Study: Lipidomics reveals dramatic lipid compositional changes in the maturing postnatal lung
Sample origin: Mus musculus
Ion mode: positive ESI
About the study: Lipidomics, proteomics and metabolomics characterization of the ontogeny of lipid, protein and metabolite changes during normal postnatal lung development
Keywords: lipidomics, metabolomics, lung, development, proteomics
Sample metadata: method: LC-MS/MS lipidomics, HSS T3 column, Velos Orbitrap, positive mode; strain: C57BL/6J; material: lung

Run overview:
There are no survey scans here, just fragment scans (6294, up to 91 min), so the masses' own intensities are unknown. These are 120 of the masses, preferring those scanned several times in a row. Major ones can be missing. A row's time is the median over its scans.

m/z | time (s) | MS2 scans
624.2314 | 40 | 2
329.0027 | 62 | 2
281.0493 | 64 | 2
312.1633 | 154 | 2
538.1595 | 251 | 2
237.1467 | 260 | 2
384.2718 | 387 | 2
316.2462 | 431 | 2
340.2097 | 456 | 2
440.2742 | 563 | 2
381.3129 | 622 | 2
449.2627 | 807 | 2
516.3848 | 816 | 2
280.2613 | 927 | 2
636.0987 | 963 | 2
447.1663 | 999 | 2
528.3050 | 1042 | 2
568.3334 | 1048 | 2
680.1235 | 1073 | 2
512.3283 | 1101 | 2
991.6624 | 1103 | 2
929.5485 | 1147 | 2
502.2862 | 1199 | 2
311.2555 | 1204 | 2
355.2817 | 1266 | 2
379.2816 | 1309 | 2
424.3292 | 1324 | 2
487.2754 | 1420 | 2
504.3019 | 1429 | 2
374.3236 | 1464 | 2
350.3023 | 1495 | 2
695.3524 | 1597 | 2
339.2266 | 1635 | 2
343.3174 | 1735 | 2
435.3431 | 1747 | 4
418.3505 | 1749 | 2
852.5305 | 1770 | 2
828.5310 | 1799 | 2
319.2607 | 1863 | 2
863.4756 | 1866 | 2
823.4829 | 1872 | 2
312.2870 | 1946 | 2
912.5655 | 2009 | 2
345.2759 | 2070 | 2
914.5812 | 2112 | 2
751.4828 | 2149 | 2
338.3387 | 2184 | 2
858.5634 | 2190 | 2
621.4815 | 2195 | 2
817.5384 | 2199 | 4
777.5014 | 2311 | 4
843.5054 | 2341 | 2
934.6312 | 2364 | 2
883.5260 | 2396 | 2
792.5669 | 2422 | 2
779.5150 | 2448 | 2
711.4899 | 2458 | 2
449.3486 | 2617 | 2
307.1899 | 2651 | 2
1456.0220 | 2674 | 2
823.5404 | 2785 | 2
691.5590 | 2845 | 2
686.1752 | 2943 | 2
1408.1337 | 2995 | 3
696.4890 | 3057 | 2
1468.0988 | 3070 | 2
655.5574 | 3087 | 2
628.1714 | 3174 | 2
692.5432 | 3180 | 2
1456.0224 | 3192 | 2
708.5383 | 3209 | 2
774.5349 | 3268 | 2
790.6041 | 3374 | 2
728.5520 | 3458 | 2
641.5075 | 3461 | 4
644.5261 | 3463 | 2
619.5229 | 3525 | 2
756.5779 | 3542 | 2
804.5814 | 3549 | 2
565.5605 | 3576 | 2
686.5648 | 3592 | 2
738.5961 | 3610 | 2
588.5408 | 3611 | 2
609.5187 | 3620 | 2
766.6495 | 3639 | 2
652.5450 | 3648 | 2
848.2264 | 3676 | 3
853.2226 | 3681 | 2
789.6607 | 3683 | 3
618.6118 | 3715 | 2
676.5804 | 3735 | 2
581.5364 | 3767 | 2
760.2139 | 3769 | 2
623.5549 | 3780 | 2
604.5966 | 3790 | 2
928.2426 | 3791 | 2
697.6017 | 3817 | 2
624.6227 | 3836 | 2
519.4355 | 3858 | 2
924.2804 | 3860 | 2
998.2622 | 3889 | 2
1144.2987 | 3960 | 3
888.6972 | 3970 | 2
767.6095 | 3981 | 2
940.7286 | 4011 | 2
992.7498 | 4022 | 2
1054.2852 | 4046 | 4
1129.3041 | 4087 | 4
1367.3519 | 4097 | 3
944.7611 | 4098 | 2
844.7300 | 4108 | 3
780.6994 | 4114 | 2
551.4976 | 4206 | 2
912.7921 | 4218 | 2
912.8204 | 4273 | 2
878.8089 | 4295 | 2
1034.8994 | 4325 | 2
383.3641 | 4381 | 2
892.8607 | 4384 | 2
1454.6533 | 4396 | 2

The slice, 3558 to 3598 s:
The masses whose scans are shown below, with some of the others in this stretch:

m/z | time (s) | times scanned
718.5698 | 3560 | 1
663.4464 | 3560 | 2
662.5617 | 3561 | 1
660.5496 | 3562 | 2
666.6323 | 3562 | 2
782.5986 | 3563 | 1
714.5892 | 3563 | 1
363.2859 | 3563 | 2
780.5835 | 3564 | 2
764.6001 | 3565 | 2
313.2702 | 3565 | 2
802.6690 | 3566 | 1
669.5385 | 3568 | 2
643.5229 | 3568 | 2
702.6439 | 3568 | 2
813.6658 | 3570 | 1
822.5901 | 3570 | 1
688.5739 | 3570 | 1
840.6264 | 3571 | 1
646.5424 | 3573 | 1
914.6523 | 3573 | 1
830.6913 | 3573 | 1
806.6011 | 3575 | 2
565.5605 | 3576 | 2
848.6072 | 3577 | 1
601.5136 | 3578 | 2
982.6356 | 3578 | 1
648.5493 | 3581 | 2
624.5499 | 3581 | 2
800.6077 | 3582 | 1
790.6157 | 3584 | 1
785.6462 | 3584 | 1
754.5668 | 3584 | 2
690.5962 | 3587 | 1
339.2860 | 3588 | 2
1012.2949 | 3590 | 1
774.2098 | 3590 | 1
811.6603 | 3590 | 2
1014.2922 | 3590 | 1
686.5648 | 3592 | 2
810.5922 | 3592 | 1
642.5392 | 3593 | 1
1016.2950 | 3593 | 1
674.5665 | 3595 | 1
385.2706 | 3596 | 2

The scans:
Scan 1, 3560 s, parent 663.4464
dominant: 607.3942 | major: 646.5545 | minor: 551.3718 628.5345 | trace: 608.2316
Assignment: Composition C42H64O4P+; not identified further. This scan alone may not settle the call.

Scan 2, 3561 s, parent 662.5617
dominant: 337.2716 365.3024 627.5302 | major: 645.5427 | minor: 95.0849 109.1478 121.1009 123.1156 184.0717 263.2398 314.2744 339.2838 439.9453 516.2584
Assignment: Best ion formula, uncertain: C41H76NO5+.
Fragment ions: 645.5427 = C41H73O5+; 627.5302 = C41H71O4+; 365.3024 = C23H41O3+; 337.2716 = C21H37O3+; 123.1156 = C9H15+; 121.1009 = C9H13+; 95.0849 = C7H11+

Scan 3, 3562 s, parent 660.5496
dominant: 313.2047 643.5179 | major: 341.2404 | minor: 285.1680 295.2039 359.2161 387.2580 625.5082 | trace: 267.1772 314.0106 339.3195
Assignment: Composition C41H74NO5+; not identified further. This scan alone may not settle the call.

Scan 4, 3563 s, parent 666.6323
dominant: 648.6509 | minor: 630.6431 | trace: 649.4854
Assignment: Composition C42H84NO4+; not identified further. This scan alone may not settle the call. Some main peaks are unassigned, so the spectrum may be mixed.

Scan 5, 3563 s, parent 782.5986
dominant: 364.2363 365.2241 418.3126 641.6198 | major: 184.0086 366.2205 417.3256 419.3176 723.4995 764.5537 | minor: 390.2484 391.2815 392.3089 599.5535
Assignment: Best ion formula, uncertain: C45H85NO7P+.

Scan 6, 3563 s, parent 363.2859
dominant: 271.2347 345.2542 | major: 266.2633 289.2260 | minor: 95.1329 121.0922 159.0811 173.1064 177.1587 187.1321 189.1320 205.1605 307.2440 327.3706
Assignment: Composition C23H39O3+; not identified further. This scan alone may not settle the call. Some main peaks are unassigned, so the spectrum may be mixed.

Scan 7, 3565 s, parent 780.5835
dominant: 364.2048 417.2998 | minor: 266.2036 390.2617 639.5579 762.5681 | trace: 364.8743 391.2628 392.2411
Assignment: Best ion formula, uncertain: C45H83NO7P+.

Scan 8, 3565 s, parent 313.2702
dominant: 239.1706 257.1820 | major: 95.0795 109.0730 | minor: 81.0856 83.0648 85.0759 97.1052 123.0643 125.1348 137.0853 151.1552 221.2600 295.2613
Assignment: Composition C19H37O3+; not identified further. This scan alone may not settle the call. Some main peaks are unassigned, so the spectrum may be mixed.

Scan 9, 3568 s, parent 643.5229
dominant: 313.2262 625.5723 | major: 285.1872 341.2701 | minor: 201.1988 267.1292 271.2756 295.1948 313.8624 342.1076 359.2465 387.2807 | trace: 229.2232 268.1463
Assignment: Composition C41H71O5+; not identified further. This scan alone may not settle the call. Some main peaks are unassigned, so the spectrum may be mixed.

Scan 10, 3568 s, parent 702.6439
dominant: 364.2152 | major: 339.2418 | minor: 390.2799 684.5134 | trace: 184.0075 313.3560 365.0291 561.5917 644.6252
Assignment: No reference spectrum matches. Tentative formulas, best first: C44H84N3O3+, score 0.39.

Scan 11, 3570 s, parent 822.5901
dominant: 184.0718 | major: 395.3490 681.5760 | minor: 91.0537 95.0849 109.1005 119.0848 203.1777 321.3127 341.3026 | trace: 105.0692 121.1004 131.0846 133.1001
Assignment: Best ion formula, uncertain: C47H85NO8P+. Likely class: Glycerophospholipids.
Fragment ions: 681.5760 = C45H77O4+; 395.3490 = C25H47O3+; 341.3026 = C21H41O3+; 321.3127 = C22H41O+; 203.1777 = C15H23+; 184.0718 = C5H15NO4P+; 119.0848 = C9H11+; 109.1005 = C8H13+; 105.0692 = C8H9+; 95.0849 = C7H11+; 91.0537 = C7H7+

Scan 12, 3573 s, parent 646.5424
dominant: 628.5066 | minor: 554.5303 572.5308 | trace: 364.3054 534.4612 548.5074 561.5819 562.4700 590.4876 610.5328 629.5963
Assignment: Best ion formula, uncertain: C41H73O5+. The selected precursor is its M+1 isotope peak.

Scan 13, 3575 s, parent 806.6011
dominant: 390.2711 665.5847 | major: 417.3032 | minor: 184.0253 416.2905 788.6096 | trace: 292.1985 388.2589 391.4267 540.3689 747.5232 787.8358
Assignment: Best ion formula, uncertain: C47H85NO7P+. This scan alone may not settle the call.

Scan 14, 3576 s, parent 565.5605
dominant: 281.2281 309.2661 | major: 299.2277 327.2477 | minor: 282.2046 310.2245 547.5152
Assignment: Composition C36H73N2O2+; not identified further. This scan alone may not settle the call.

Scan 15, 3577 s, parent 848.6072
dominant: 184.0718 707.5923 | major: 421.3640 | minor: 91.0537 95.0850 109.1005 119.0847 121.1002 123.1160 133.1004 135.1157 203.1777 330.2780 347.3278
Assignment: The ion is best explained as C49H87NO8P+.
Fragment ions: 707.5923 = C47H79O4+; 421.3640 = C27H49O3+; 347.3278 = C24H43O+; 330.2780 = C22H36NO+; 203.1777 = C15H23+; 184.0718 = C5H15NO4P+; 135.1157 = C10H15+; 133.1004 = C10H13+; 123.1160 = C9H15+; 121.1002 = C9H13+; 119.0847 = C9H11+; 109.1005 = C8H13+; 95.0850 = C7H11+; 91.0537 = C7H7+

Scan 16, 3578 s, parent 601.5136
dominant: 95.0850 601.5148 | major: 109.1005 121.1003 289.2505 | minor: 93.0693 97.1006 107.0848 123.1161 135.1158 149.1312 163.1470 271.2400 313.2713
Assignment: Likely formula C39H70O5 ([M+H-H2O]+, ion C39H69O4+). Likely class: Glycerolipids.
Fragment ions: 601.5148 = C39H69O4+ (precursor); 313.2713 = C19H37O3+; 289.2505 = C20H33O+; 271.2400 = C20H31+; 163.1470 = C12H19+; 149.1312 = C11H17+; 135.1158 = C10H15+; 123.1161 = C9H15+; 121.1003 = C9H13+; 109.1005 = C8H13+; 107.0848 = C8H11+; 97.1006 = C7H13+; 95.0850 = C7H11+; 93.0693 = C7H9+

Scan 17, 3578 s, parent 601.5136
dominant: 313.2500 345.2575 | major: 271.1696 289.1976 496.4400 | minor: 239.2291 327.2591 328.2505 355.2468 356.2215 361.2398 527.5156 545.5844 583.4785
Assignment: Composition C39H69O4+; not identified further. This scan alone may not settle the call. Some main peaks are unassigned, so the spectrum may be mixed.

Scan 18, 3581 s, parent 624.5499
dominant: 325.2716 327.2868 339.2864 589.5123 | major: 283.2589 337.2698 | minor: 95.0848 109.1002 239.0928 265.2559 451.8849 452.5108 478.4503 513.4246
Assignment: DG 35:2, C38H70O5, [M+NH4]+; diacylglycerol by its class-specific fragments. Only the total of carbons and double bonds is known.
Fragment ions: 478.4503 = C35H58+•; 339.2864 = C21H39O3+; 327.2868 = C20H39O3+; 325.2716 = C20H37O3+; 109.1002 = C8H13+; 95.0848 = C7H11+

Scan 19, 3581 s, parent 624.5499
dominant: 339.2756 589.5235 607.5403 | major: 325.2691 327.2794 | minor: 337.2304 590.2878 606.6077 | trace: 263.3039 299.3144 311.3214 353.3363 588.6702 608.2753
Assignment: Composition C38H74NO5+; not identified further.

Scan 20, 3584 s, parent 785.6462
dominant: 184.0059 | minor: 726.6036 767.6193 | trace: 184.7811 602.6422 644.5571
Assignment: Likely the lipid SM 40:2;O2 (C45H89N2O6P, [M+H]+).

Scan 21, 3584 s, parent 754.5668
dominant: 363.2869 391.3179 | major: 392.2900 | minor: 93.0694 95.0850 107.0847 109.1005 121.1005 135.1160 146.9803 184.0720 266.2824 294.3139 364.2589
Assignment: Composition C43H81NO7P+; not identified further. Likely class: Glycerophospholipids.
Fragment ions: 392.2900 = C20H43NO4P+; 391.3179 = C25H43O3+; 364.2589 = C18H39NO4P+; 363.2869 = C23H39O3+; 294.3139 = C20H40N+; 266.2824 = C18H36N+; 184.0720 = C5H15NO4P+; 135.1160 = C10H15+; 121.1005 = C9H13+; 109.1005 = C8H13+; 107.0847 = C8H11+; 95.0850 = C7H11+; 93.0694 = C7H9+

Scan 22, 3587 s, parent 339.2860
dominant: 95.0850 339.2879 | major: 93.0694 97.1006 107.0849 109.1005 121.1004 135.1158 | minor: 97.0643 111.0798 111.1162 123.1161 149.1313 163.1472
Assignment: Composition C21H39O3+; not identified further.
Fragment ions: 339.2879 = C21H39O3+ (precursor); 163.1472 = C12H19+; 149.1313 = C11H17+; 135.1158 = C10H15+; 123.1161 = C9H15+; 121.1004 = C9H13+; 111.1162 = C8H15+; 111.0798 = C7H11O+; 109.1005 = C8H13+; 107.0849 = C8H11+; 97.1006 = C7H13+; 97.0643 = C6H9O+; 95.0850 = C7H11+; 93.0694 = C7H9+

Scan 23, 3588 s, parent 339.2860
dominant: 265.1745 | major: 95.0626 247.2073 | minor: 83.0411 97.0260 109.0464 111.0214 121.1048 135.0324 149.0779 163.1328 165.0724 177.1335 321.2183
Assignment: Composition C21H39O3+; not identified further. This scan alone may not settle the call. Some main peaks are unassigned, so the spectrum may be mixed.

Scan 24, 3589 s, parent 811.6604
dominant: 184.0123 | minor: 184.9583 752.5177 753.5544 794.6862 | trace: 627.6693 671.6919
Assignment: A weak lead: SM 42:3;O2, C47H91N2O6P, [M+H]+. Another ion of the same compound would help confirm this.

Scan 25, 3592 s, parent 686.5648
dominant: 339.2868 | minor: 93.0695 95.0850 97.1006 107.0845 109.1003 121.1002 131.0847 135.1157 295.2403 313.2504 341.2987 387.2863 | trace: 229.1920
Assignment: [M+NH4]+ of DG 18:1_22:5, C43H72O5 (rule-based lipid annotation). Chain lengths come from the fragments; sn-positions and double-bond positions are open.
Fragment ions: 387.2863 = C25H39O3+; 339.2868 = C21H39O3+; 313.2504 = C22H33O+; 295.2403 = C22H31+; 135.1157 = C10H15+; 131.0847 = C10H11+; 121.1002 = C9H13+; 109.1003 = C8H13+; 107.0845 = C8H11+; 97.1006 = C7H13+; 95.0850 = C7H11+; 93.0695 = C7H9+

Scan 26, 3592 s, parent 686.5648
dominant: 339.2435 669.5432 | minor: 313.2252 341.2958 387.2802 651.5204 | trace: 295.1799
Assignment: Composition C43H76NO5+; not identified further. This scan alone may not settle the call.

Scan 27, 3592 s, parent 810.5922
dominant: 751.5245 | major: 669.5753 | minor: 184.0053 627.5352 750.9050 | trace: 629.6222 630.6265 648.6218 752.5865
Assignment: phosphatidylethanolamine; PE 41:4; C46H84NO8P; [M+H]+.
Fragment ions: 751.5245 = C43H76O8P+; 669.5753 = C44H77O4+; 627.5352 = C44H69NO+•

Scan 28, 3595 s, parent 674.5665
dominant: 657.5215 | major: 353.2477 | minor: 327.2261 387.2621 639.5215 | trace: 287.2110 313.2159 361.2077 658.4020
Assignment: Best ion formula, uncertain: C42H76NO5+. Some main peaks are unassigned, so the spectrum may be mixed.

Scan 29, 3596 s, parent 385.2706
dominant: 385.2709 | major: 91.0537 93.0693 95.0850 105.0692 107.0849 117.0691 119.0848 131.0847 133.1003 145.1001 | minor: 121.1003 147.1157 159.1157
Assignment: Composition C25H37O3+; not identified further.
Fragment ions: 385.2709 = C25H37O3+ (precursor); 159.1157 = C12H15+; 147.1157 = C11H15+; 145.1001 = C11H13+; 133.1003 = C10H13+; 131.0847 = C10H11+; 121.1003 = C9H13+; 119.0848 = C9H11+; 117.0691 = C9H9+; 107.0849 = C8H11+; 105.0692 = C8H9+; 95.0850 = C7H11+; 93.0693 = C7H9+; 91.0537 = C7H7+

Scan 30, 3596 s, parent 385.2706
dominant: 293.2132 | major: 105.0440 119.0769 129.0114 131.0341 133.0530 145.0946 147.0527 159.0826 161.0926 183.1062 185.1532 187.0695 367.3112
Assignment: Best ion formula, uncertain: C25H37O3+. Some main peaks are unassigned, so the spectrum may be mixed.

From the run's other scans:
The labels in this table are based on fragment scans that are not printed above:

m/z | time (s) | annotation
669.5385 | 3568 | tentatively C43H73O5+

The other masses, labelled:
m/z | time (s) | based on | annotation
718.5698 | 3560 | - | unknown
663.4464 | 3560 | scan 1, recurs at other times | probably C42H64O4P+ (perhaps background, or a peak's tail)
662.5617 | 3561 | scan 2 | tentatively C41H76NO5+
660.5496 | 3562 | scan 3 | probably C41H74NO5+
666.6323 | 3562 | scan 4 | probably C42H84NO4+ (the spectrum may be mixed)
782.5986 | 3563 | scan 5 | tentatively C45H85NO7P+
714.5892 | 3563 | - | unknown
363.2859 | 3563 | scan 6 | probably C23H39O3+ (the spectrum may be mixed)
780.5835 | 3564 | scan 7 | tentatively C45H83NO7P+
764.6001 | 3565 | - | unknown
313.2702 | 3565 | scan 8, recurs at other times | probably C19H37O3+ (the spectrum may be mixed) (perhaps background, or a peak's tail)
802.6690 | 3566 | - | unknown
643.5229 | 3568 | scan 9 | probably C41H71O5+ (the spectrum may be mixed)
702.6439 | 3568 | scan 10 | unknown
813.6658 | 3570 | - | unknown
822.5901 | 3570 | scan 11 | tentatively C47H85NO8P+
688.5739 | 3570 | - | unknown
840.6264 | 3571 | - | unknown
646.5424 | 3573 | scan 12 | perhaps an isotope peak of C41H73O5+
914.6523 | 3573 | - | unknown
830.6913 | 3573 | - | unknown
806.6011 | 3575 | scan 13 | tentatively C47H85NO7P+
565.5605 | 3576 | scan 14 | probably C36H73N2O2+
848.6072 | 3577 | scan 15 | C49H87NO8P+
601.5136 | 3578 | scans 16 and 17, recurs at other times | probably C39H70O5 [M+H-H2O]+ (perhaps background, or a peak's tail)
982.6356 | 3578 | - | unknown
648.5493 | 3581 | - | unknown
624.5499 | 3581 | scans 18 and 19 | DG 35:2, C38H70O5 [M+NH4]+
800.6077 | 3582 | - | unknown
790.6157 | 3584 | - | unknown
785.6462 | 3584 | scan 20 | likely SM 40:2;O2, C45H89N2O6P [M+H]+
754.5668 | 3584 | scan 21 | C43H81NO7P+
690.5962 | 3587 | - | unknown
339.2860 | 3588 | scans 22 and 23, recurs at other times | C21H39O3+ (perhaps background, or a peak's tail)
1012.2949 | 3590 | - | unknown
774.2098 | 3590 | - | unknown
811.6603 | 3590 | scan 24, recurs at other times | tentatively SM 42:3;O2, C47H91N2O6P [M+H]+ (perhaps background, or a peak's tail)
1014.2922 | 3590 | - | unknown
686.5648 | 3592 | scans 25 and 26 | DG 18:1_22:5, C43H72O5 [M+NH4]+
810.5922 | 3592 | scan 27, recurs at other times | PE 41:4, C46H84NO8P [M+H]+ (perhaps background, or a peak's tail)
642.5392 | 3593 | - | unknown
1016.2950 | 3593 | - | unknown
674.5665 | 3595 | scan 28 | tentatively C42H76NO5+ (the spectrum may be mixed)
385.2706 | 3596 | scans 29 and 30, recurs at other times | C25H37O3+ (perhaps background, or a peak's tail)